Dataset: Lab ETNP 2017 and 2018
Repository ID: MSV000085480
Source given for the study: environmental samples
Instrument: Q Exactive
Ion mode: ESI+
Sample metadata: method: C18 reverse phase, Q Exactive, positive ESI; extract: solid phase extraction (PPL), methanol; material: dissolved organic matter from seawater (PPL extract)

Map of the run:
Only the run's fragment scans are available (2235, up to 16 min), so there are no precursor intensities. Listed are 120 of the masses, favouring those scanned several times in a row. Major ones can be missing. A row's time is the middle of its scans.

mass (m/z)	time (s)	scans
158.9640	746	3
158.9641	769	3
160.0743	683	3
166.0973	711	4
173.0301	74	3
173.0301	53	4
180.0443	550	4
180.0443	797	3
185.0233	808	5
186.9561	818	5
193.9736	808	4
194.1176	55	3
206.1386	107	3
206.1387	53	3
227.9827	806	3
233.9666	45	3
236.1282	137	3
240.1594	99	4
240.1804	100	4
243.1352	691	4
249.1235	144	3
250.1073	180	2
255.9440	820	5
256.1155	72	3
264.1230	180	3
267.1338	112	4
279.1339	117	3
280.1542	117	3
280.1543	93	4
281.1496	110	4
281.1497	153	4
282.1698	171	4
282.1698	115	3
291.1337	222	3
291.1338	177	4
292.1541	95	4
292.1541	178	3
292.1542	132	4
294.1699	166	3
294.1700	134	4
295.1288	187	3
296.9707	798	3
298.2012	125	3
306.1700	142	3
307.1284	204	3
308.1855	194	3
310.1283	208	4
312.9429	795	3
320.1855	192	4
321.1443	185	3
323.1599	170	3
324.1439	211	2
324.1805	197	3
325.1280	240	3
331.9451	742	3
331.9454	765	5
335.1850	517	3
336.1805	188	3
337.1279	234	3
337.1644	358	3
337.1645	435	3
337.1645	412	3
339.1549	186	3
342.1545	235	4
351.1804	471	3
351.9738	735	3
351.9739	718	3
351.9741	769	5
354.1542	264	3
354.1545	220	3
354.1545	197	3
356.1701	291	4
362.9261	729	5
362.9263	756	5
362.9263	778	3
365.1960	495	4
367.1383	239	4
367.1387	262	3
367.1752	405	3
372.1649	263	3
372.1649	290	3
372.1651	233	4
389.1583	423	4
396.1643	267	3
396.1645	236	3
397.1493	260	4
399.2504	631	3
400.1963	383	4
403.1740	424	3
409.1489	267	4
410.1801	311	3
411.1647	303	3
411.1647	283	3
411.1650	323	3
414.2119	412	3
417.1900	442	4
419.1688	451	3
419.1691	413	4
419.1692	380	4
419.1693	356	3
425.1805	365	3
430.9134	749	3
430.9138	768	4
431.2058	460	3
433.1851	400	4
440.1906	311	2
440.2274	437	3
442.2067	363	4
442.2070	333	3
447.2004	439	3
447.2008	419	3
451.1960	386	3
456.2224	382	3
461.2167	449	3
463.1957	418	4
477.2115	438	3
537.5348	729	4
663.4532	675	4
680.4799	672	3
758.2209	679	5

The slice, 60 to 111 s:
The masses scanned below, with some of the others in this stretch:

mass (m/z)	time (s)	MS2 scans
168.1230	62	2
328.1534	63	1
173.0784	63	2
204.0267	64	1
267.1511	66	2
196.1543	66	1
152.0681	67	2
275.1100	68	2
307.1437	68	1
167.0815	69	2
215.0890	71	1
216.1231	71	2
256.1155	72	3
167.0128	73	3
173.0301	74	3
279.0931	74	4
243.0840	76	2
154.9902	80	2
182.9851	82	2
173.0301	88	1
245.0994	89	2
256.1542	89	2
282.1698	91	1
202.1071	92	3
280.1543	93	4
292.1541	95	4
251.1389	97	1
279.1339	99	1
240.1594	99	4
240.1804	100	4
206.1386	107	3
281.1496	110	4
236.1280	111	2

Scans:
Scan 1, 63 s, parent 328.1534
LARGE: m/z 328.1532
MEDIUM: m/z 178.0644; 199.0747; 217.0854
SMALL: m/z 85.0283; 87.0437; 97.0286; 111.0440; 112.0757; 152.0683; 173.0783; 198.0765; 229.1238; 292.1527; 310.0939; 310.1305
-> Fragments with one fitting formula: 112.0757 C6H10NO+, 111.0440 C6H7O2+, 87.0437 C4H7O2+, 85.0283 C4H5O2+.

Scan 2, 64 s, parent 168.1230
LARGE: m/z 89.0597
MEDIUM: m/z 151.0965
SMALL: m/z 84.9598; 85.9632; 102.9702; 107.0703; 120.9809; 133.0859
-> Likely Triethylene glycol, OCCOCCOCCO (C6H14O4, [M+NH4]+). Estimated probability 0.81.
Peak assignments: m/z 89.0597 C4H9O2+ from *CCOCCO | m/z 107.0703 C4H11O3+ from *OCCOCCO | m/z 133.0859 C6H13O3+ loss of H2O + NH3 | m/z 151.0965 C6H15O4+ loss of NH3
Candidates for C6H14O4 [M+NH4]+, with the chance of each: Triethylene glycol, OCCOCCOCCO, p=0.81 | not listed, p=0.19

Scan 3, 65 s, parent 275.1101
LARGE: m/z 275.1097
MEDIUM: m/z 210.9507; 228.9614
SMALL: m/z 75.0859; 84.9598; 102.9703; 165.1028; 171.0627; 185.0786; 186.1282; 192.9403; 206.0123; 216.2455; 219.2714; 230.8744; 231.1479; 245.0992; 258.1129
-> Best ion formula, uncertain: C10H20NaO7+. This scan alone may not settle the call.

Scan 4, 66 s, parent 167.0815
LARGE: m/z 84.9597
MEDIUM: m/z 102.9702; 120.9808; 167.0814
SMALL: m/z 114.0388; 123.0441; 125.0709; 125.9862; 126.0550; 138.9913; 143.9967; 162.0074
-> Best ion formula, uncertain: C8H11N2O2+. This scan alone may not settle the call. Some main peaks are unassigned, so the spectrum may be mixed.

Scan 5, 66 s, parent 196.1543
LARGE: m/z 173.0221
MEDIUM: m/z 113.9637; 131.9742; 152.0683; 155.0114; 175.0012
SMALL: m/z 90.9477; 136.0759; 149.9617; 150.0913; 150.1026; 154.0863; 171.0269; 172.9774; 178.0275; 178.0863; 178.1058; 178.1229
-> Likely inorganic or metal-containing ion. This scan alone may not settle the call. Estimated probability 0.78.

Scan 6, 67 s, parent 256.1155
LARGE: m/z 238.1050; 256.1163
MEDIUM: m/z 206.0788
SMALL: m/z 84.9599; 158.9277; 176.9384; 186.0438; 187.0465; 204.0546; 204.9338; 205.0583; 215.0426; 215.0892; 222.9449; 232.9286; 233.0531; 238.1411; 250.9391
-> Best ion formula, uncertain: C10H19NNaO5+. This scan alone may not settle the call. Estimated probability 0.83.
Peak assignments: m/z 215.0892 C8H16NaO5+ loss of C2H3N | m/z 238.1050 C10H17NNaO4+ loss of H2O | m/z 256.1163 precursor

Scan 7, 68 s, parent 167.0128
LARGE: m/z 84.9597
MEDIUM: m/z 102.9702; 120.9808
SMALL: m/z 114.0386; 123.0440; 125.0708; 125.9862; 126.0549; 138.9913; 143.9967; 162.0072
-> Likely inorganic or metal-containing ion. Estimated probability 0.80.

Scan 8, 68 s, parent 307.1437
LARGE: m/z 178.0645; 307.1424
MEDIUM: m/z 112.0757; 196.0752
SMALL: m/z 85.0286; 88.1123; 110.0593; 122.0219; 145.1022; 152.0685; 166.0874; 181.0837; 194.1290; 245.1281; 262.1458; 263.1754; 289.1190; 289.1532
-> Formula candidates: C11H23N4O4S+, score 0.24. Fragments with one fitting formula: 112.0757 C6H10NO+.

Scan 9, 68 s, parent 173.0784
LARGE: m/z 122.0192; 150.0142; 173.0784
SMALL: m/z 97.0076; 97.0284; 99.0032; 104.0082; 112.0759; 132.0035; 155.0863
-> Appears at about the same time as scan 2, and the two masses fit one molecule, C6H14O4, as [M+NH4]+ there and [M+Na]+ here. The ion is then C6H14NaO4+.

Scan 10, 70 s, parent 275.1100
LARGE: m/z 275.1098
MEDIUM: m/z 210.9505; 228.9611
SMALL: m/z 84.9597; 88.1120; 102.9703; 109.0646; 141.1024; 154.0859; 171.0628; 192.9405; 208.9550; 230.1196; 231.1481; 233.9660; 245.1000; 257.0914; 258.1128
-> Composition C10H20NaO7+; not identified further. This scan alone may not settle the call.

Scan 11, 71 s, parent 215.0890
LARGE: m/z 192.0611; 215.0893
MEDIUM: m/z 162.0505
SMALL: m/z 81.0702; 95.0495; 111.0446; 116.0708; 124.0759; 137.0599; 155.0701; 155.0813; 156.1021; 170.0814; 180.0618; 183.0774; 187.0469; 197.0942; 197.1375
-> Best ion formula, uncertain: C8H16NaO5+. This scan alone may not settle the call.

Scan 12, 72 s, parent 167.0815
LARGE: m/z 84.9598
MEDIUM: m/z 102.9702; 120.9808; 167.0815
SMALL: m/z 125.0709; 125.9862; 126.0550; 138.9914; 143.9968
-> Best ion formula, uncertain: C8H11N2O2+. This scan alone may not settle the call. Some main peaks are unassigned, so the spectrum may be mixed.

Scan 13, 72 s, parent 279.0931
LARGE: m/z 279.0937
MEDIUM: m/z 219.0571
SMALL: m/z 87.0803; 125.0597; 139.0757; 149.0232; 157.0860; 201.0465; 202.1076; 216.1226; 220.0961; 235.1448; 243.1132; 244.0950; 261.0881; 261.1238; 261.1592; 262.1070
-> Composition C18H16OP+; not identified further.

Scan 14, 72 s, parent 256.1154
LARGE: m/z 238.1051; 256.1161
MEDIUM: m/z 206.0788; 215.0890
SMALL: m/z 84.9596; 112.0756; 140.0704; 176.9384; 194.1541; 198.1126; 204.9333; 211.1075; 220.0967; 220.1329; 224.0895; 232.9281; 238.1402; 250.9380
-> Best ion formula, uncertain: C10H19NNaO5+. Estimated probability 0.65.
Peak assignments: m/z 215.0890 C8H16NaO5+ loss of C2H3N | m/z 238.1051 C10H17NNaO4+ loss of H2O | m/z 256.1161 precursor

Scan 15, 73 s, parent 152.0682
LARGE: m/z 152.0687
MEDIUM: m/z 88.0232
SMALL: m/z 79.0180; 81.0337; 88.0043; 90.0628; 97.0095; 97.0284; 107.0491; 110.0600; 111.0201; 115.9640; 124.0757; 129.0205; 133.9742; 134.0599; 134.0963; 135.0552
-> Composition C6H11NNaO2+; not identified further. Another ion of the same compound would help confirm this.

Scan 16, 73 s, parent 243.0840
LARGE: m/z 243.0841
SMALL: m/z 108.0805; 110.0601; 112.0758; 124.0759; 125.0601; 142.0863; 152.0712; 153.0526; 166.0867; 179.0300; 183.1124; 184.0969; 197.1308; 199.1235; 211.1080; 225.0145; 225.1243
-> Fragments with one fitting formula: 166.0867 C9H12NO2+, 124.0759 C7H10NO+, 112.0758 C6H10NO+, 110.0601 C6H8NO+, 108.0805 C7H10N+.

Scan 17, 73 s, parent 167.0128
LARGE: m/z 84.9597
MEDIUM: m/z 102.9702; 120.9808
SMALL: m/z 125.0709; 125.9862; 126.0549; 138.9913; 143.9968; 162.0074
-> Likely inorganic or metal-containing ion. Estimated probability 0.80.

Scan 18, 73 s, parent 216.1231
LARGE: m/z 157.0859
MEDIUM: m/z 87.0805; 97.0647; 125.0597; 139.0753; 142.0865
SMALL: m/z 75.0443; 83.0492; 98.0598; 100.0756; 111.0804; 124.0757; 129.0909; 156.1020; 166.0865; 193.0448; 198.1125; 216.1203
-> Composition C10H18NO4+; not identified further. Estimated probability 1.00.
Peak assignments: m/z 75.0443 C3H7O2+ | m/z 83.0492 C5H7O+ | m/z 87.0805 C5H11O+ | m/z 97.0647 C6H9O+ | m/z 98.0598 C5H8NO+ | m/z 100.0756 C5H10NO+ | m/z 111.0804 C7H11O+ | m/z 124.0757 C7H10NO+ loss of C3H8O3 | m/z 125.0597 C7H9O2+ loss of C3H9NO2 | m/z 129.0909 C7H13O2+ loss of C3H5NO2 | m/z 139.0753 C8H11O2+ loss of C2H7NO2 | m/z 142.0865 C7H12NO2+ loss of C3H6O2 | m/z 156.1020 C8H14NO2+ loss of C2H4O2 | m/z 157.0859 C8H13O3+ loss of C2H5NO | m/z 166.0865 C9H12NO2+ | m/z 198.1125 C10H16NO3+ loss of H2O

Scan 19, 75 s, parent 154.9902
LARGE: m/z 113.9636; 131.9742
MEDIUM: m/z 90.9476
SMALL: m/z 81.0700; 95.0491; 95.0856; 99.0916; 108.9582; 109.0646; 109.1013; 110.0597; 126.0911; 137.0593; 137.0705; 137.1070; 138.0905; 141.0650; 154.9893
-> Probably not a sample metabolite as such: iron adduct ion, FeC4H7N2O+. Estimated probability 0.92.

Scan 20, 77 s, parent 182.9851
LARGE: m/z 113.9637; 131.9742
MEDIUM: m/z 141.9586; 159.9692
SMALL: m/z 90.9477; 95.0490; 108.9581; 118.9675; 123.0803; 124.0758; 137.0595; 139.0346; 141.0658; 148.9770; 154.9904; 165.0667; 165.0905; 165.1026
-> Likely inorganic or metal-containing ion. This scan alone may not settle the call. Estimated probability 0.78.

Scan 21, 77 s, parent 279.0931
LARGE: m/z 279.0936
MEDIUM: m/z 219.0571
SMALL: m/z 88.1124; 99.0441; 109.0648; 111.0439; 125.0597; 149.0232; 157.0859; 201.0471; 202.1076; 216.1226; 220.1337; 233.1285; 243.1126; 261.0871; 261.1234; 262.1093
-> Best ion formula, uncertain: C18H16OP+.

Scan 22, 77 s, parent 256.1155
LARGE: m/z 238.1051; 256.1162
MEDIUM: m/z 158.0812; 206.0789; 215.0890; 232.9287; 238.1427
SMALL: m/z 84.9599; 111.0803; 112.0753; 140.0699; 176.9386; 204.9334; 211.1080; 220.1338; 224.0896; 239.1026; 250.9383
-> Best ion formula, uncertain: C10H19NNaO5+. This scan alone may not settle the call. Estimated probability 0.83.
Peak assignments: m/z 111.0803 C7H11O+ | m/z 112.0753 C6H10NO+ | m/z 140.0699 C7H10NO2+ | m/z 158.0812 C7H12NO3+ loss of C3H7NaO2 | m/z 215.0890 C8H16NaO5+ loss of C2H3N | m/z 224.0896 C9H15NNaO4+ loss of CH4O | m/z 238.1051 C10H17NNaO4+ loss of H2O | m/z 256.1162 precursor

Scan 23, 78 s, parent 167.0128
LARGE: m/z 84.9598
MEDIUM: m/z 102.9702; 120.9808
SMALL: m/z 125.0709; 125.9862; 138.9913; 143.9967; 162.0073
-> Likely inorganic or metal-containing ion. Estimated probability 0.80.

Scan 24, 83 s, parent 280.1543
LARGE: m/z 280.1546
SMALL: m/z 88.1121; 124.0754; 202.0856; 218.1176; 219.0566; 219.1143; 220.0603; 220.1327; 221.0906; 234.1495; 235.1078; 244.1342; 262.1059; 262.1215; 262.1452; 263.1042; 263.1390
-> Composition C15H22NO4+; not identified further.

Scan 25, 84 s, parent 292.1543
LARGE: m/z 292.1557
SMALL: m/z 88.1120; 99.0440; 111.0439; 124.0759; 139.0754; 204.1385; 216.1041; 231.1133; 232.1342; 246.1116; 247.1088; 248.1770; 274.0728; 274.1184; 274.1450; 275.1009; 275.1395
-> Best ion formula, uncertain: C16H22NO4+.

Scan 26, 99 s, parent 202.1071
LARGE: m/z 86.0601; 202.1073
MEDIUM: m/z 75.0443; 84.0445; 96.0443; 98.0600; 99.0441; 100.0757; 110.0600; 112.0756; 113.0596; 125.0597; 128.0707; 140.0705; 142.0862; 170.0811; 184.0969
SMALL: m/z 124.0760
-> Composition C9H16NO4+; not identified further. Estimated probability 1.00.
Peak assignments: m/z 75.0443 C3H7O2+ | m/z 84.0445 C4H6NO+ | m/z 86.0601 C4H8NO+ | m/z 96.0443 C5H6NO+ | m/z 98.0600 C5H8NO+ | m/z 99.0441 C5H7O2+ | m/z 100.0757 C5H10NO+ | m/z 110.0600 C6H8NO+ loss of C3H8O3 | m/z 112.0756 C6H10NO+ loss of C3H6O3 | m/z 113.0596 C6H9O2+ loss of C3H7NO2 | m/z 124.0760 C7H10NO+ loss of C2H6O3 | m/z 125.0597 C7H9O2+ loss of C2H7NO2 | m/z 128.0707 C6H10NO2+ loss of C3H6O2 | m/z 140.0705 C7H10NO2+ loss of C2H6O2 | m/z 142.0862 C7H12NO2+ loss of C2H4O2 | m/z 170.0811 C8H12NO3+ loss of CH4O | m/z 184.0969 C9H14NO3+ loss of H2O | m/z 202.1073 precursor

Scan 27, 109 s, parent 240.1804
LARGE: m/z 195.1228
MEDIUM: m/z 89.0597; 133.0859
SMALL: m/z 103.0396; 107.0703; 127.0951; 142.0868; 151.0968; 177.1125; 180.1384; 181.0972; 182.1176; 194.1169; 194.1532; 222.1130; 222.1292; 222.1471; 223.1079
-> C10H26NO5+; most likely C10H22O5 as [M+NH4]+. No structure assigned. Estimated probability 0.93. Class: Organooxygen compounds.
Peak assignments: m/z 89.0597 C4H9O2+ | m/z 107.0703 C4H11O3+ | m/z 151.0968 C6H15O4+ loss of C4H11NO | m/z 177.1125 C8H17O4+ | m/z 195.1228 C8H19O5+ loss of C2H7N
Candidates for C10H22O5 [M+NH4]+, with the chance of each: 3,6,9,12-Tetraoxatetradecan-1-ol, CCOCCOCCOCCOCCO, p=0.43 | not listed, p=0.57

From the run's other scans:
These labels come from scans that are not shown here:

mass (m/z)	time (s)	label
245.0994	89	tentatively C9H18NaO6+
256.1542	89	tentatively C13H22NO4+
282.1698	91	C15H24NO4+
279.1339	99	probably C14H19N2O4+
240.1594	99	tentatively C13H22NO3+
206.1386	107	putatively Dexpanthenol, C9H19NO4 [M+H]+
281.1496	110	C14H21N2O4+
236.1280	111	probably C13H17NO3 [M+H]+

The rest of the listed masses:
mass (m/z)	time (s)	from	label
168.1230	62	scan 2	likely Triethylene glycol, C6H14O4 [M+NH4]+, usually a lab contaminant
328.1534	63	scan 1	unknown
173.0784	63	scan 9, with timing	probably [M+Na]+ of the molecule that gives 168.1230 (likely Triethylene glycol), usually a lab contaminant
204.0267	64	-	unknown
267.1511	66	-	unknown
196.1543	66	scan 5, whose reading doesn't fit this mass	unknown
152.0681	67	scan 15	probably C6H11NNaO2+
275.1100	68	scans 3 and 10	tentatively C10H20NaO7+
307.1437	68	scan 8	unknown
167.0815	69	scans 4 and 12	tentatively C8H11N2O2+ (the spectrum may be mixed)
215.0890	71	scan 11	tentatively C8H16NaO5+
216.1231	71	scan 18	C10H18NO4+
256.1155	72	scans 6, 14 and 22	tentatively C10H19NNaO5+
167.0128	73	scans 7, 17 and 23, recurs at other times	probably an inorganic or metal-containing ion (perhaps background, or a peak's tail)
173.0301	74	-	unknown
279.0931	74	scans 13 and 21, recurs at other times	probably C18H16OP+ (perhaps background, or a peak's tail)
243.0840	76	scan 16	unknown
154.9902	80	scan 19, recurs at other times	probably an iron adduct ion (perhaps background, or a peak's tail)
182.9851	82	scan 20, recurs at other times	probably an inorganic or metal-containing ion (perhaps background, or a peak's tail)
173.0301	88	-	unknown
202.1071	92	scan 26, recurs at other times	C9H16NO4+ (perhaps background, or a peak's tail)
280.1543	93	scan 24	probably C15H22NO4+
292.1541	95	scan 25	tentatively C16H22NO4+
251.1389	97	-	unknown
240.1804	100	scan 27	probably C10H22O5 [M+NH4]+

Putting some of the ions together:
- At 62 s, 2 masses probably come from one molecule, likely Triethylene glycol (C6H14O4), usually a lab contaminant: 168.1230 [M+NH4]+ and 173.0784 [M+Na]+.